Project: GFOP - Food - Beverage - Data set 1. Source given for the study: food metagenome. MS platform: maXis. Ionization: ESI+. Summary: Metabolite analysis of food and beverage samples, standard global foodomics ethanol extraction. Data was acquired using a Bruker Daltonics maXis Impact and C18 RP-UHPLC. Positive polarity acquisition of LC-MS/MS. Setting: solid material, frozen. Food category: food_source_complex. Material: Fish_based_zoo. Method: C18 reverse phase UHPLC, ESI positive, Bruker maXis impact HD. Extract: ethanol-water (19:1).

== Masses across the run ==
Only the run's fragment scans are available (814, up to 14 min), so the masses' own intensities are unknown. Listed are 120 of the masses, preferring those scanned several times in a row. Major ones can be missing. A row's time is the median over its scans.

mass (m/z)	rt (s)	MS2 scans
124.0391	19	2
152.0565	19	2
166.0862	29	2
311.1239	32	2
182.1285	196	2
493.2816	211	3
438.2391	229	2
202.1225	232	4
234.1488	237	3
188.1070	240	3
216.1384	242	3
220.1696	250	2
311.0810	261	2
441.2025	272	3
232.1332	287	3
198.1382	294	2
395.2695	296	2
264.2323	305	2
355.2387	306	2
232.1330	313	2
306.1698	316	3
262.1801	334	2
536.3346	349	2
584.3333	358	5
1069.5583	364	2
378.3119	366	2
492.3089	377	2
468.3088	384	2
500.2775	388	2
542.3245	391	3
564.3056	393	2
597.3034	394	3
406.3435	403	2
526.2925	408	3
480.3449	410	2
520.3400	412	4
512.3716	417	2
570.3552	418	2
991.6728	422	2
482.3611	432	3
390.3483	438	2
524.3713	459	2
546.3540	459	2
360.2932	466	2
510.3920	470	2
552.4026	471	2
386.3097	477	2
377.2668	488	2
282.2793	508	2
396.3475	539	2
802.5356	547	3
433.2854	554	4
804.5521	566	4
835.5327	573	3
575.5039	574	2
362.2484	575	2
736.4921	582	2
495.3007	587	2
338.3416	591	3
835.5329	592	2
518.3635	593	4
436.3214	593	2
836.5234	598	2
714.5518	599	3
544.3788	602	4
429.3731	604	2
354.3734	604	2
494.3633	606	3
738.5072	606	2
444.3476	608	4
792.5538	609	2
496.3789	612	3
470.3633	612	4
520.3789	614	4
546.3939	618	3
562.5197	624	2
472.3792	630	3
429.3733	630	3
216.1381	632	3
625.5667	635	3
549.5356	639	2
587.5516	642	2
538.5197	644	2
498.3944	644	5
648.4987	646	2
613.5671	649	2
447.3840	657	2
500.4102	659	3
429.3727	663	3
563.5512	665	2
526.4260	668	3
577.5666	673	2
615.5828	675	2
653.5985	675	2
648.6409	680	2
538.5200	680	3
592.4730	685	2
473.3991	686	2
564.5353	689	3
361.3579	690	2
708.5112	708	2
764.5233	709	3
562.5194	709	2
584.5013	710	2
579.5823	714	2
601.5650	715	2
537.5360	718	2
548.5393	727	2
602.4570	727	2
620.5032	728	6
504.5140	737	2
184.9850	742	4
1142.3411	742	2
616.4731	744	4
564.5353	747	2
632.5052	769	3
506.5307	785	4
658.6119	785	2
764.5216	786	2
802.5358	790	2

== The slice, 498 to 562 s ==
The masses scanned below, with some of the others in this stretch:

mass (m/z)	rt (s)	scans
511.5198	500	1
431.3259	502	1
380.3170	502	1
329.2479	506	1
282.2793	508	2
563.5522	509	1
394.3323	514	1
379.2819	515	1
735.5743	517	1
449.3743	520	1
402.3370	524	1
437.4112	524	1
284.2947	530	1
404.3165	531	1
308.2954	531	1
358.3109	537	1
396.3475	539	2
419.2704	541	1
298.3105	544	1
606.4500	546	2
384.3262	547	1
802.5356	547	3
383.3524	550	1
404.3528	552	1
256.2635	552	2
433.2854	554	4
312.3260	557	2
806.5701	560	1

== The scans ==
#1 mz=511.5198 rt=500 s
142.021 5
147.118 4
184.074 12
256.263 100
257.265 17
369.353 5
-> Ion formula C32H67N2O2+; adduct and structure open.

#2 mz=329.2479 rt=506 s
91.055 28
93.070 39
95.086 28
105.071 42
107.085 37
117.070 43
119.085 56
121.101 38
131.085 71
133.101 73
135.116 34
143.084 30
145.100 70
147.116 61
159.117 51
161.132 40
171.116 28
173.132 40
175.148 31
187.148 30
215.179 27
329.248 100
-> Ion formula C22H33O2+; adduct and structure open.

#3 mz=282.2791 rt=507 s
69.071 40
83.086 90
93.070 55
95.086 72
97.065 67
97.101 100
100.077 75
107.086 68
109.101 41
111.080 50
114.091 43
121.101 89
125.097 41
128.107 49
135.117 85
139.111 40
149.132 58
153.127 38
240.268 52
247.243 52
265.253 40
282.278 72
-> Ion formula C18H36NO+; adduct and structure open. Class: Fatty Acyls.

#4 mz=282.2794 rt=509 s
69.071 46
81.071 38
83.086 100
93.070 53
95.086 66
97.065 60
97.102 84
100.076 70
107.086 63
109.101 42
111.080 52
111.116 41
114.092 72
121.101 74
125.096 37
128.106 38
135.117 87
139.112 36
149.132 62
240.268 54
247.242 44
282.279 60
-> Ion formula C18H36NO+; adduct and structure open. Class: Fatty Acyls.

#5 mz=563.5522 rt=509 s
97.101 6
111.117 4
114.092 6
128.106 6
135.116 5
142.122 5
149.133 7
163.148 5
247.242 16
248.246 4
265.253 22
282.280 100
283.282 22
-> Assigned product ions: 282.280 C18H36NO+, 265.253 C18H33O+, 247.242 C18H31+. Ion formula C36H71N2O2+; adduct and structure open. Class: Fatty Acyls.

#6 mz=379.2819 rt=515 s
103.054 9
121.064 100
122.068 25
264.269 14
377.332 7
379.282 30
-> Lipid MG 18:1 (C21H40O4, [M+Na]+); chains and positions are not fixed. Another ion of the same compound would help confirm this.

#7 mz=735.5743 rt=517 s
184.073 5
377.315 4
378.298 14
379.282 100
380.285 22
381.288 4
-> Elutes with scan 6, and together they fit one molecule, C21H40O4, as [M+Na]+ there and [2M+Na]+ here. So this ion is probably C42H80NaO8+.

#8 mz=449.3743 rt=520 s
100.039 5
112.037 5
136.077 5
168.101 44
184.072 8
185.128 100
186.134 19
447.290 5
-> Tentative composition C27H49N2O3+.
Candidates for C27H45NO3 [M+NH4]+, with the chance of each: CCCCCCCCC=CCCCCCCCC(=O)NC(CO)Cc1ccc(O)cc1: 0.16 | N-[3-(3,4-dihydroxyphenyl)propyl]octadec-9-enamide, CCCCCCCCC=CCCCCCCCC(=O)NCCCc1ccc(O)c(O)c1: 0.04 | none of these: 0.80

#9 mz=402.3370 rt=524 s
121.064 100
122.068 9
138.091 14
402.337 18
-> C26H44NO2+; most likely C26H43NO2 as [M+H]+. No structure assigned. Class: Phenols.

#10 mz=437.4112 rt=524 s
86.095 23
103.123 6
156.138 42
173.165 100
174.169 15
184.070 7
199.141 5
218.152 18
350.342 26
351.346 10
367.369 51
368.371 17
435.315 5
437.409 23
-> By mass alone: 173.165 C9H21N2O+, 103.123 C5H15N2+. Formula candidates: C27H53N2O2+ 0.48.

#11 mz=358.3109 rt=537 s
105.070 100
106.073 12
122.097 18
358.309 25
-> Assigned product ions: 122.097 C8H12N+, 105.070 C8H9+. C24H40NO+; most likely C24H39NO as [M+H]+. No structure assigned.

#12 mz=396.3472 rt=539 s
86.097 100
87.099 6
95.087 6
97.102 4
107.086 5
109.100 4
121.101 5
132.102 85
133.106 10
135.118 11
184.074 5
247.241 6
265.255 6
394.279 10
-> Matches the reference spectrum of FA 18:1 amide of leucine: C24H45NO3, ion [M+H]+. Compound class: N-acyl amide.

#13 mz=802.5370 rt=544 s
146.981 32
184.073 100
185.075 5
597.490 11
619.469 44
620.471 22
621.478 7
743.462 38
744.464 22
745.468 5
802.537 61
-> Ion formula C44H78NNaO8P+; adduct and structure open. Class: Glycerophospholipids.

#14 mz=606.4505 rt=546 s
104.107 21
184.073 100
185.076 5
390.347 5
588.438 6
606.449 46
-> Assigned product ions: 588.438 C32H63NO6P+, 184.073 C5H15NO4P+, 104.107 C5H14NO+. [M+H]+ of LPC 24:1, C32H64NO7P (rule-based lipid annotation).

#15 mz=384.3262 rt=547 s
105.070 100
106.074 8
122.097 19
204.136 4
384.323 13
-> C26H42NO+; most likely C26H41NO as [M+H]+. No structure assigned. Class: Fatty Acyls.

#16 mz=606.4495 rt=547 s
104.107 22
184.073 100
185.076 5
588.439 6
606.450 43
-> Lipid: LPC 24:1 (C32H64NO7P, [M+H]+). The chain is known only by its carbons and double bonds.

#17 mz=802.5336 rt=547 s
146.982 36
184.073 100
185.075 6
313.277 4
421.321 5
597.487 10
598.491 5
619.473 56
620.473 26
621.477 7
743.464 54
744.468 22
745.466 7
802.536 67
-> Ion formula C44H78NNaO8P+; adduct and structure open. Class: Glycerophospholipids.

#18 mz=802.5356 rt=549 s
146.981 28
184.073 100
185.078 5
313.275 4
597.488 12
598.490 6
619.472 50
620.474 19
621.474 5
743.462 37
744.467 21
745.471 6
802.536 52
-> Ion formula C44H78NNaO8P+; adduct and structure open. Class: Glycerophospholipids.

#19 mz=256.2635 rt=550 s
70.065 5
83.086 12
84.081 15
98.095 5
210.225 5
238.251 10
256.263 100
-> C16H34NO+; most likely C16H33NO as [M+H]+. No structure assigned. A better scan would help confirm this.

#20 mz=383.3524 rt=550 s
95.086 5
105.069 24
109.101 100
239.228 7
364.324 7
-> Ion formula C24H47O3+; adduct and structure open.
Candidates for C24H46O3 [M+H]+, with the chance of each: [(6S)-6-hydroxy-3-methylhenicos-3-enyl] acetate, CCCCCCCCCCCCCCCC(O)CC=C(C)CCOC(C)=O: 0.10 | 4-(oxolan-2-yl)butan-2-yl hexadecanoate, CCCCCCCCCCCCCCCC(=O)OC(C)CCC1CCCO1: 0.06 | CCCCCCCCCCCCCCCC(=O)OC(C)C1CCC(O)CC1 (in silico): 0.06 | none of these: 0.78

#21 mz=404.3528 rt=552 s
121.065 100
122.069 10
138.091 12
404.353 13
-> C26H46NO2+; most likely C26H45NO2 as [M+H]+. No structure assigned. Class: Phenols.

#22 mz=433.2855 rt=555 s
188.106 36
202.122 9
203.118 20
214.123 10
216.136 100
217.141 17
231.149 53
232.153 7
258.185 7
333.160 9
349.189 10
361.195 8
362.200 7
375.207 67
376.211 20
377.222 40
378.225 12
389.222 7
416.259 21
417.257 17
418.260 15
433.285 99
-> Precursor loses NH3 to 416.259, C4H8 to 377.222. Ion formula C28H37N2O2+; adduct and structure open. Class: Quinolines and derivatives.

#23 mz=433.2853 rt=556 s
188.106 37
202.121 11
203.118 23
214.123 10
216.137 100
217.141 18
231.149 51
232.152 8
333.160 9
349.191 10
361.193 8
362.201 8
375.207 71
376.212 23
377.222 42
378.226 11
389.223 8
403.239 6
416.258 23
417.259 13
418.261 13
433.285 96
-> Precursor loses NH3 to 416.258, C4H8 to 377.222. Ion formula C28H37N2O2+; adduct and structure open. Class: Quinolines and derivatives.

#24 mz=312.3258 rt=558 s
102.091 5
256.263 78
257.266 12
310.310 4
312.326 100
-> Precursor loses C4H8 to 256.263. C20H42NO+; most likely C20H41NO as [M+H]+. No structure assigned.
Candidates for C20H41NO [M+H]+, with the chance of each: Palmitamide, N-isobutyl-, CCCCCCCCCCCCCCCC(=O)NCC(C)C: 0.09 | N-butylhexadecanamide, CCCCCCCCCCCCCCCC(=O)NCCCC: 0.08 | none of these: 0.83

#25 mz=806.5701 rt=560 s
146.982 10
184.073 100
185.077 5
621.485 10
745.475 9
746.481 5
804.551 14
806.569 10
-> C46H81NO8P+; most likely C46H80NO8P as [M+H]+. No structure assigned. Class: Glycerophospholipids.

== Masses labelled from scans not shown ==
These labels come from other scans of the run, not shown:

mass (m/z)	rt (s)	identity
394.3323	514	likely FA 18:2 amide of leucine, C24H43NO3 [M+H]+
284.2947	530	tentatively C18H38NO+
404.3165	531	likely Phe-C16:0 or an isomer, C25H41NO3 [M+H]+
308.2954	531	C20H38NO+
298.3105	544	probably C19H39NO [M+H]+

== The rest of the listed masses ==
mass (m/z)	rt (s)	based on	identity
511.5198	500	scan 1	C32H67N2O2+
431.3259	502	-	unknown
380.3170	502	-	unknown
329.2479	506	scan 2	C22H33O2+
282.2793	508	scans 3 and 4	C18H36NO+
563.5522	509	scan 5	C36H71N2O2+
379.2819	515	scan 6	likely MG 18:1, C21H40O4 [M+Na]+
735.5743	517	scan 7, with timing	probably [2M+Na]+ of the molecule that gives 379.2819 (likely MG 18:1)
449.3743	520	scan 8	tentatively C27H49N2O3+
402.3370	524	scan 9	probably C26H43NO2 [M+H]+
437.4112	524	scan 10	unknown
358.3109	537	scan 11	probably C24H39NO [M+H]+
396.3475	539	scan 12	putatively FA 18:1 amide of leucine, C24H45NO3 [M+H]+
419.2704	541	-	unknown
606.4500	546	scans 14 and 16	LPC 24:1, C32H64NO7P [M+H]+
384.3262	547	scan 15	probably C26H41NO [M+H]+
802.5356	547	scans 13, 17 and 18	C44H78NNaO8P+
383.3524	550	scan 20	C24H47O3+
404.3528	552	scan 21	probably C26H45NO2 [M+H]+
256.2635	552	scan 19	probably C16H33NO [M+H]+
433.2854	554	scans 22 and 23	C28H37N2O2+
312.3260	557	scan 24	probably C20H41NO [M+H]+
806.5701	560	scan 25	probably C46H80NO8P [M+H]+

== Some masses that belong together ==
- At 515 s, 2 masses probably come from one molecule, likely MG 18:1 (C21H40O4): 379.2819 [M+Na]+ and 735.5743 [2M+Na]+.